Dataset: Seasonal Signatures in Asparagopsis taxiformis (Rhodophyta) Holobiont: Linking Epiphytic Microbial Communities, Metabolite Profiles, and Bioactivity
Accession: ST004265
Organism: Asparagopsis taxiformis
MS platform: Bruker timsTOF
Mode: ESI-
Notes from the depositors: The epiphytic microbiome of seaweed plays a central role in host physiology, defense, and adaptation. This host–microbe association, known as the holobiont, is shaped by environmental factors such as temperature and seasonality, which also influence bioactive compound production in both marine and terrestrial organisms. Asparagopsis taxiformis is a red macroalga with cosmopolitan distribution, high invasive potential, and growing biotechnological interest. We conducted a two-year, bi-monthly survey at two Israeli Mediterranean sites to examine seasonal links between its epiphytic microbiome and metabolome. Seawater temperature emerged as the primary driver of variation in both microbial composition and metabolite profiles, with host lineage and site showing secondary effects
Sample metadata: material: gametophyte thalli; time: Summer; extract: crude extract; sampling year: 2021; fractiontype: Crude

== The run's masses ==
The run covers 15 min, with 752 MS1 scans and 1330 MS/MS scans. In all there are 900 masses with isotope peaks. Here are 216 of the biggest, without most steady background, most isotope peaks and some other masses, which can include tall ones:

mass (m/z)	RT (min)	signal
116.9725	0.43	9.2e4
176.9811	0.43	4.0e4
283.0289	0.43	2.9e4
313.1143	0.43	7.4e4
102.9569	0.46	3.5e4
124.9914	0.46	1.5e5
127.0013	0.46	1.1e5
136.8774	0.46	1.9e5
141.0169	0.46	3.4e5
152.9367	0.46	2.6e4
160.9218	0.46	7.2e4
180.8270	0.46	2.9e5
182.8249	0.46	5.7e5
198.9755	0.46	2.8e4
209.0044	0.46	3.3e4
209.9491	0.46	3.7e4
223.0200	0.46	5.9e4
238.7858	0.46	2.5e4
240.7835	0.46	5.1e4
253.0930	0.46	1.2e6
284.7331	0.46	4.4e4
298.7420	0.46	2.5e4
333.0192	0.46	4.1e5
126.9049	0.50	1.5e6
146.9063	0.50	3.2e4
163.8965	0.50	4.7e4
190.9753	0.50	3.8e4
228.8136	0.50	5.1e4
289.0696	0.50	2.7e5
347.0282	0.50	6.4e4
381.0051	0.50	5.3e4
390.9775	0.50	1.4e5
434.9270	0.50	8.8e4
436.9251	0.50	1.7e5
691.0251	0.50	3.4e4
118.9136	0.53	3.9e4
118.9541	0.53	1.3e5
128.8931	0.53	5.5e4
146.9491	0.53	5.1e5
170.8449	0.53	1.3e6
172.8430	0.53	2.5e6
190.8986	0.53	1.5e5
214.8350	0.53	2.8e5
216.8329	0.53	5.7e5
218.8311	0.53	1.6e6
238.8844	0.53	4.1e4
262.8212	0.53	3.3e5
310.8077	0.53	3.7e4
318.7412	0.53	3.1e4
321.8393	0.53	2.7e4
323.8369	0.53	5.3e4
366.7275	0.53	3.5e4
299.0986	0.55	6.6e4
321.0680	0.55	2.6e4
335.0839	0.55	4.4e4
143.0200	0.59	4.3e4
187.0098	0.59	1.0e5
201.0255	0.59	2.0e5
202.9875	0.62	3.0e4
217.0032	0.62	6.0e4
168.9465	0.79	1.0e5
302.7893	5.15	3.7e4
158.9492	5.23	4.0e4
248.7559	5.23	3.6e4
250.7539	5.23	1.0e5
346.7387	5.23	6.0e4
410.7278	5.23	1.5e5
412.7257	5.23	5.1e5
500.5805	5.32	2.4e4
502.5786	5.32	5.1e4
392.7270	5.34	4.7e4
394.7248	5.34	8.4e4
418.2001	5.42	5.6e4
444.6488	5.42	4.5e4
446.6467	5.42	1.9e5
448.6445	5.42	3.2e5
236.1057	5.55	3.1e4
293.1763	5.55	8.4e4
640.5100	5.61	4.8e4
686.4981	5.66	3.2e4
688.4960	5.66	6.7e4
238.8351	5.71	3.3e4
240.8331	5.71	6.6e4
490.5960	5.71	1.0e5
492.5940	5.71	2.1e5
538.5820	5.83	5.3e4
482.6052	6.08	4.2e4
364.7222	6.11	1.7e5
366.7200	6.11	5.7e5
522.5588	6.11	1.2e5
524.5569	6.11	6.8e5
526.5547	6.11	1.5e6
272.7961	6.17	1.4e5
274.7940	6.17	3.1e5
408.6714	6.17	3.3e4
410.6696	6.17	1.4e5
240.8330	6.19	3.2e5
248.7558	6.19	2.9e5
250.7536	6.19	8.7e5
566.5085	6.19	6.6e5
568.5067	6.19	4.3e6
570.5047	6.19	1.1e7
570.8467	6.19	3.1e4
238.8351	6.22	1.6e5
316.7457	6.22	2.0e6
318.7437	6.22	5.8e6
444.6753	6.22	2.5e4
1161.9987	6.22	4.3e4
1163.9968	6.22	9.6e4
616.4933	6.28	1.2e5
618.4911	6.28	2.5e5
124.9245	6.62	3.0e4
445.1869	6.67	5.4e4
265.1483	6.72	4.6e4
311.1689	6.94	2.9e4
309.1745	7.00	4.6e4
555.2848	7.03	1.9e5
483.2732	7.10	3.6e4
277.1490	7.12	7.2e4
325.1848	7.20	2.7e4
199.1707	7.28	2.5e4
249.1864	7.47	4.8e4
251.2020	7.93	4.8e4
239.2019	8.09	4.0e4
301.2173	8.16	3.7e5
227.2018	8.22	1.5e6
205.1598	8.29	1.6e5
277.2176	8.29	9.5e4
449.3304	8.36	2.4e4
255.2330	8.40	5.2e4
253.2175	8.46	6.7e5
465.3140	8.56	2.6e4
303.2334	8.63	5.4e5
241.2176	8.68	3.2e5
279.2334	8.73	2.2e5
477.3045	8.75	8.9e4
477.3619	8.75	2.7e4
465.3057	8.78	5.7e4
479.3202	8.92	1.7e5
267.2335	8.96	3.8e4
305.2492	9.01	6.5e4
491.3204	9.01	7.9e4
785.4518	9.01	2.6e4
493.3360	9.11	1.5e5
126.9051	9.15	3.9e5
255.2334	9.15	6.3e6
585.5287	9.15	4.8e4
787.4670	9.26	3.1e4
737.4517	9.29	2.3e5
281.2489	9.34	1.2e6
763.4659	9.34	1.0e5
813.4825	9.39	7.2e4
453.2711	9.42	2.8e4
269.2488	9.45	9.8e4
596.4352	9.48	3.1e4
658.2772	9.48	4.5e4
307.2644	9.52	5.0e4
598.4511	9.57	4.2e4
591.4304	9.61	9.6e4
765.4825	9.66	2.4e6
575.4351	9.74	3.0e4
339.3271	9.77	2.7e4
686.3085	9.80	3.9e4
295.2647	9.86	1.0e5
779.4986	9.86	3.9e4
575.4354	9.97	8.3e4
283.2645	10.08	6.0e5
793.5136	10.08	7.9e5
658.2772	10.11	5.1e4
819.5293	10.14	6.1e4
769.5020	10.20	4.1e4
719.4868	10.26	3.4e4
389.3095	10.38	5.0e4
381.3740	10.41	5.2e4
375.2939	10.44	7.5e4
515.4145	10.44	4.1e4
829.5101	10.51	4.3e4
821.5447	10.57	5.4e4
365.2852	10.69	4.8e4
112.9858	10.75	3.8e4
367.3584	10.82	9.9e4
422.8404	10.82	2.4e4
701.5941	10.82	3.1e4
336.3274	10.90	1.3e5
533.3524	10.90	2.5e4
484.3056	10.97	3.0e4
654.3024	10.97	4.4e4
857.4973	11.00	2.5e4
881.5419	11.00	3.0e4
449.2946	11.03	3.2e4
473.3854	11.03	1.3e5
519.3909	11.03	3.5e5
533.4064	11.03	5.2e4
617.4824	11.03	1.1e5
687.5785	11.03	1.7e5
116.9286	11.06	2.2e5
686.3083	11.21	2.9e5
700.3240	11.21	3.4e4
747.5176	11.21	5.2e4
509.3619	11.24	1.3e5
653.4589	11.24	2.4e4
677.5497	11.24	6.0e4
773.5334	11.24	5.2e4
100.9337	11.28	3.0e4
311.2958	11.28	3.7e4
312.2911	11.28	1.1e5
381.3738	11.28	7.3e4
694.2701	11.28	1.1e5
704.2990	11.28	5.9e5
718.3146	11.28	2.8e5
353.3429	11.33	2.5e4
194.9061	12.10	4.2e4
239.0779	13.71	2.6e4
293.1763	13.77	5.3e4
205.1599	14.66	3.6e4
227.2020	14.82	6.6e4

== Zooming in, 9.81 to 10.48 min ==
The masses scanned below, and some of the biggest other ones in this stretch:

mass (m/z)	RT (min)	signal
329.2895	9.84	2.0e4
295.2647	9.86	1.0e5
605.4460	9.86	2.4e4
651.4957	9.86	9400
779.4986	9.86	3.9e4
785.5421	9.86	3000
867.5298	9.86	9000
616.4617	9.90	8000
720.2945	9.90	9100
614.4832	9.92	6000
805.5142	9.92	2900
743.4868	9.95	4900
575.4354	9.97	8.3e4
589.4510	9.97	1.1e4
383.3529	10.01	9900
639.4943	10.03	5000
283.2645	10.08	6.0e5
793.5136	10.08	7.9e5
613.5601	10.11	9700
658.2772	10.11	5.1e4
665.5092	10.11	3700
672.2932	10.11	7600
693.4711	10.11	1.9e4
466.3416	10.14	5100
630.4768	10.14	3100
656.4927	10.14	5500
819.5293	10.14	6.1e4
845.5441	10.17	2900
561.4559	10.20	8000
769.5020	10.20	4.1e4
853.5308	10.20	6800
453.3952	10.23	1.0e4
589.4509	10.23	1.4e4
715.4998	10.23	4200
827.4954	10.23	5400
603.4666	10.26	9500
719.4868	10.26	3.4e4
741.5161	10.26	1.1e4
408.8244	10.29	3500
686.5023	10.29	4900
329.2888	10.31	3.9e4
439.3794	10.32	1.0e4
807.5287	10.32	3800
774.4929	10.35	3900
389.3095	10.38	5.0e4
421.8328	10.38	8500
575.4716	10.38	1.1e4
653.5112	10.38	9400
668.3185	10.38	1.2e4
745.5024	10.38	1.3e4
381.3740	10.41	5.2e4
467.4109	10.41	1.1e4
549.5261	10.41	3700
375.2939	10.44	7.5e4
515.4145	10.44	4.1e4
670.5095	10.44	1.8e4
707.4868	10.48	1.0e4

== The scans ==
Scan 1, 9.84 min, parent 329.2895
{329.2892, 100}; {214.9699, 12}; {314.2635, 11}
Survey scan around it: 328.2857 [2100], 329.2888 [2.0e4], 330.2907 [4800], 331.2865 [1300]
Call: Ion formula probably C20H41OS-. A better scan would help confirm this.

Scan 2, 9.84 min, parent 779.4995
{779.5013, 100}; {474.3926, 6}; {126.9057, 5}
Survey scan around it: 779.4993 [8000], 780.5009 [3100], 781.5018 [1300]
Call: Probably SQDG 31:0, C40H76O12S, as [M-H]-. A better scan would help confirm this. Confidence 0.76.

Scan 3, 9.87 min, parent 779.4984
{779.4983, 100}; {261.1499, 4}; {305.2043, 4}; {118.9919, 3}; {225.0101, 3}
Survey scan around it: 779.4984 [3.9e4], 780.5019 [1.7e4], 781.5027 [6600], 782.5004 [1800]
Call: Ion formula probably C40H75O12S-. A better scan would help confirm this.

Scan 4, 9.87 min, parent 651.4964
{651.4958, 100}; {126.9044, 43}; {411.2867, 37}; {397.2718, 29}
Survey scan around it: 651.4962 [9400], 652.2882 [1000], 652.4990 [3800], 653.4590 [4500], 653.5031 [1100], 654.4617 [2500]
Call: Ion formula probably C37H67N2O7-. Confidence 0.70.
Candidates for C37H68N2O7 [M-H]-, with the chance of each:
CC(C)CCCCCCCC=CCCC(=O)OC(CCCCCCCCCCCC(C)C)CC(=O)NCC(=O)NC(CO)C(=O)O, p=0.36
CCCCCC=CCCCCCCCC(=O)OC(CCCCCCCC)CCCCCCCC(=O)NCC(=O)NC(CO)C(=O)O, p=0.10
CCCCCCC=CCCCCCCCC(=O)OC(CCCCCCCC)CCCCCCC(=O)NCC(=O)NC(CO)C(=O)O, p=0.03
not listed, p=0.51

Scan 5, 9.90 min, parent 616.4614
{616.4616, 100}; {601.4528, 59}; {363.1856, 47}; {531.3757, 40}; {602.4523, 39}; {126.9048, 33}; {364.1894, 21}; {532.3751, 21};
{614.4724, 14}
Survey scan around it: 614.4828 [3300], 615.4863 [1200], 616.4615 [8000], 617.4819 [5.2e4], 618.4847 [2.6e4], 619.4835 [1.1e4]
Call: Candidate ion formulas, none certain: C34H66NO6S- 0.51. The first would be C34H67NO6S as [M-H]-.

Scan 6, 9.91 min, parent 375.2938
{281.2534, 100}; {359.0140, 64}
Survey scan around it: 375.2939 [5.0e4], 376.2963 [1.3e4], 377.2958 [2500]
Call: Ion formula probably C21H43O3S-. This ion alone may not settle the call.

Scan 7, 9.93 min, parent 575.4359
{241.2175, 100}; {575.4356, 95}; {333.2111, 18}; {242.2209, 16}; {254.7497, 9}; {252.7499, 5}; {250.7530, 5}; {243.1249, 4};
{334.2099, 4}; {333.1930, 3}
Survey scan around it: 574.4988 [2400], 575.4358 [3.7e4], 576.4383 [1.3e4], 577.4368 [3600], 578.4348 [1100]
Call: Candidate ion formulas, none certain: C32H63O6S- 0.12.

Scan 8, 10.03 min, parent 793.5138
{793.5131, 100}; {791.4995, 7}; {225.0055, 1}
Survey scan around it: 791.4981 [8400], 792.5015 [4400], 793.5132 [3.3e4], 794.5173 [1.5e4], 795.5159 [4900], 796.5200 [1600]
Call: Ion formula C41H77O12S-; adduct and structure open. A better scan would help confirm this.

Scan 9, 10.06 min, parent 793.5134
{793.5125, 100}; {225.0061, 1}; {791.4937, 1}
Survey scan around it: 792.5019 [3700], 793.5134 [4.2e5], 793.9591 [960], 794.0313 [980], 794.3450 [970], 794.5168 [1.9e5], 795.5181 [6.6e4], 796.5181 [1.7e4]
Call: Ion formula C41H77O12S-; adduct and structure open. A better scan would help confirm this.

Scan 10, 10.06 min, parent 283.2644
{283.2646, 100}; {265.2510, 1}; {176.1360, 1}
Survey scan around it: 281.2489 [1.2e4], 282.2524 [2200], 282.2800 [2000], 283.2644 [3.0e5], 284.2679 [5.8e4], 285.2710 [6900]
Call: Ion formula C18H35O2-; adduct and structure open. A better scan would help confirm this.

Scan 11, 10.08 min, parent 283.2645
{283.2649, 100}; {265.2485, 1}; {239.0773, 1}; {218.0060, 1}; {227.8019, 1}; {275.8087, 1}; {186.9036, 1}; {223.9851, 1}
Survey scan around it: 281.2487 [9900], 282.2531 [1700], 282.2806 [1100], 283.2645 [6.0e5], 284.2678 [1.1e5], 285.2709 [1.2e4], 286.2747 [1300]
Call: Ion formula probably C18H35O2-.

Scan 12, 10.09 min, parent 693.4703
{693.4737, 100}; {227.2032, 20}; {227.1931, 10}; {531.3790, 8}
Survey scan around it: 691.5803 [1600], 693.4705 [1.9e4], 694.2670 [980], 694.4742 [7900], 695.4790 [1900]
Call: Ion formula probably C36H70O10P-. A better scan would help confirm this.

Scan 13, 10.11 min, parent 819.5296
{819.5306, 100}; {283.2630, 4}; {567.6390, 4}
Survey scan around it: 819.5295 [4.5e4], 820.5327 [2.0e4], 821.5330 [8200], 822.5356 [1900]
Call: Ion formula probably C43H79O12S-. A better scan would help confirm this.

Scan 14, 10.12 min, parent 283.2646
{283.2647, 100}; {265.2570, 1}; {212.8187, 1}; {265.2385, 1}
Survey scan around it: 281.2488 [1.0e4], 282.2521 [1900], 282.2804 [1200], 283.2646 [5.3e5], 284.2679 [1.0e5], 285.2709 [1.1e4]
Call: Ion formula probably C18H35O2-.

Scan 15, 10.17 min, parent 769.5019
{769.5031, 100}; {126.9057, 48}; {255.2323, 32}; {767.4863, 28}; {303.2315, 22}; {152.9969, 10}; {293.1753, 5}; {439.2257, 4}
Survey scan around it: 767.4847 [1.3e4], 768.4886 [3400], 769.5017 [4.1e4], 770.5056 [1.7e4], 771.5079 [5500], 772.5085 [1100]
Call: phosphatidylglycerol (or its isomer BMP); PG 16:0_20:4; C42H75O10P; [M-H]-. Chain lengths come from the fragments; sn-positions and double-bond positions are open.

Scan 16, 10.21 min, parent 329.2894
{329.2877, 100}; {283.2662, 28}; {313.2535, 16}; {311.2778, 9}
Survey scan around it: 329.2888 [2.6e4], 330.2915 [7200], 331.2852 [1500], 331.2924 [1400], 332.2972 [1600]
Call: Precursor loses H2O to 311.2778. Ion formula probably C20H41OS-. A better scan would help confirm this.

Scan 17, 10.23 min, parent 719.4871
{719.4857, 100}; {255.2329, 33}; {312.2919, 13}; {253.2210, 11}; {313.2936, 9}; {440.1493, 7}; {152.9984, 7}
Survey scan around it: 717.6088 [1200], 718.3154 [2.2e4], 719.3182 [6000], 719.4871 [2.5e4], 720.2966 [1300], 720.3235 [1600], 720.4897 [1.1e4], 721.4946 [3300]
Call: Ion formula C38H72O10P-; adduct and structure open. A better scan would help confirm this.

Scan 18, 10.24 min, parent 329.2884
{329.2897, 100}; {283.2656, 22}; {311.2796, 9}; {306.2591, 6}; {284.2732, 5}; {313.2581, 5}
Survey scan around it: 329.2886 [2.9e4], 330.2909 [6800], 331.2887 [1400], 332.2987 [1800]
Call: Ion formula probably C20H41OS-. A better scan would help confirm this.

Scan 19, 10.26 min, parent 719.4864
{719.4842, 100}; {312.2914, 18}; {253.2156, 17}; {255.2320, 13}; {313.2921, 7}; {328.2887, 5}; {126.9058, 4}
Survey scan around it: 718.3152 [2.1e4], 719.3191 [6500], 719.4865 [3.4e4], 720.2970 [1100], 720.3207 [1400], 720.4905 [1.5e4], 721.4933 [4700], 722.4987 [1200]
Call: Ion formula probably C38H72O10P-.

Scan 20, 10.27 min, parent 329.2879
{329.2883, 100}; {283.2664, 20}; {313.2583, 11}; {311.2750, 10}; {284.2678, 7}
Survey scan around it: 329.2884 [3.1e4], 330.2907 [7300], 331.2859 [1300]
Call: Ion formula probably C20H41OS-. A better scan would help confirm this.

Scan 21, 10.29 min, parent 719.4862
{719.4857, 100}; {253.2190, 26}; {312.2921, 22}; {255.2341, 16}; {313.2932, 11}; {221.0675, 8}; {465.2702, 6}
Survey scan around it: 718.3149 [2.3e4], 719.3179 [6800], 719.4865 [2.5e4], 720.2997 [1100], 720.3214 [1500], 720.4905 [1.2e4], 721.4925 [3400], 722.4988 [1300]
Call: Ion formula C38H72O10P-; adduct and structure open. A better scan would help confirm this.

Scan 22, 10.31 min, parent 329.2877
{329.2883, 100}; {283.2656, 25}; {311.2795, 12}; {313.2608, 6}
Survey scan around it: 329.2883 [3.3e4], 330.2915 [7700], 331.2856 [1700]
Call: Ion formula probably C20H41OS-. A better scan would help confirm this.

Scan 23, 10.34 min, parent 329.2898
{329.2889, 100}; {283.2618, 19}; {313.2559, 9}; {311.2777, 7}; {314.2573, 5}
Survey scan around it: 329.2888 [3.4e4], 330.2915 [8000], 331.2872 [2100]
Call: Ion formula probably C20H41OS-. A better scan would help confirm this.

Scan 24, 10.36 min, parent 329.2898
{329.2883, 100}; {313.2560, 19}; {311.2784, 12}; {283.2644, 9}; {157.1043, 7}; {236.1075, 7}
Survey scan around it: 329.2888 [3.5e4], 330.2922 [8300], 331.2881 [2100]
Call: Precursor loses H2O to 311.2784. Ion formula probably C20H41OS-. A better scan would help confirm this. Confidence 0.70.

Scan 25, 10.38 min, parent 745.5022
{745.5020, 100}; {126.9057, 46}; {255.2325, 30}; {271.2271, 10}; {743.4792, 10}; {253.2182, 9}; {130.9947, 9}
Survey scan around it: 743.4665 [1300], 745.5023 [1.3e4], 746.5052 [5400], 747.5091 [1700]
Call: Ion formula probably C40H74O10P-. This spectrum alone may not be enough to confirm it.

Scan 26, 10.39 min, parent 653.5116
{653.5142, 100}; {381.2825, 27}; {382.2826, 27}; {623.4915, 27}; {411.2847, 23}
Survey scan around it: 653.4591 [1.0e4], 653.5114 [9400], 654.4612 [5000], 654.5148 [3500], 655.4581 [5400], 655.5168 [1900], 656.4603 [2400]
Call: Ion C37H69N2O7-, likely [M-H]- of C37H70N2O7; structure open. The spectrum may be mixed.

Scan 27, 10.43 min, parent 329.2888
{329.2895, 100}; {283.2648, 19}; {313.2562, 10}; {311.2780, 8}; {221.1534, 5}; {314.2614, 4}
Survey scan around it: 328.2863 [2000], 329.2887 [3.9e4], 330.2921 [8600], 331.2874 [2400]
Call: Precursor loses H2O to 311.2780. Ion formula probably C20H41OS-. A better scan would help confirm this.

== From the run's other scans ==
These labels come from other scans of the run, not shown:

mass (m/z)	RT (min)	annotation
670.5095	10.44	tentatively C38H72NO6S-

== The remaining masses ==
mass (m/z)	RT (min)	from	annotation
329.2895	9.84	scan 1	tentatively C20H41OS-
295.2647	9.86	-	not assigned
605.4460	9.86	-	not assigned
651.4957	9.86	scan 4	tentatively C37H67N2O7-
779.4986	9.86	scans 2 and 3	likely SQDG 31:0, C40H76O12S [M-H]-
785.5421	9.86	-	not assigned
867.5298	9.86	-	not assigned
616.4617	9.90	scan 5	not assigned
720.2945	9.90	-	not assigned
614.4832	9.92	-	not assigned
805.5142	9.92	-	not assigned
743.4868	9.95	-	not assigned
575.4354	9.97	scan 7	not assigned
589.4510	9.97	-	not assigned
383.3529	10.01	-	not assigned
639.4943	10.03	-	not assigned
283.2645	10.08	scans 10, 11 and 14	probably C18H35O2-
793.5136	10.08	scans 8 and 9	probably C41H77O12S-
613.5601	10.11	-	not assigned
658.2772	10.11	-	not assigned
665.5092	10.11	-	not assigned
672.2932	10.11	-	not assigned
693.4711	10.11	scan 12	tentatively C36H70O10P-
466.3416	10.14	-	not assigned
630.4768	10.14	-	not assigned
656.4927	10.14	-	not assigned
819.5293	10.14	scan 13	tentatively C43H79O12S-
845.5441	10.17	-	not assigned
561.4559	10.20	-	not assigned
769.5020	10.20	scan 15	PG 16:0_20:4 or its isomer BMP, C42H75O10P [M-H]-
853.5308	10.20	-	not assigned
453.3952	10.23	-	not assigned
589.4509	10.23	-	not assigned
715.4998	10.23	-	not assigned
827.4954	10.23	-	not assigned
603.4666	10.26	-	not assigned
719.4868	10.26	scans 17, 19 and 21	probably C38H72O10P-
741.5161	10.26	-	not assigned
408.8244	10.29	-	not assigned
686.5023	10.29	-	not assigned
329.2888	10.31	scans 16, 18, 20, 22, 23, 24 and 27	tentatively C20H41OS-
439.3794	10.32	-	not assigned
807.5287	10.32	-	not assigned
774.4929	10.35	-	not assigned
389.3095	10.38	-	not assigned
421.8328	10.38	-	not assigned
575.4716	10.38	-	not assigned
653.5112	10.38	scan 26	probably C37H70N2O7 [M-H]- (the spectrum may be mixed)
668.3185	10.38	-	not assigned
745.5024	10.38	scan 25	tentatively C40H74O10P-
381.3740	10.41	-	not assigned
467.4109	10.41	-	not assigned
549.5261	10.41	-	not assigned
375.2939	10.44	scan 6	tentatively C21H43O3S-
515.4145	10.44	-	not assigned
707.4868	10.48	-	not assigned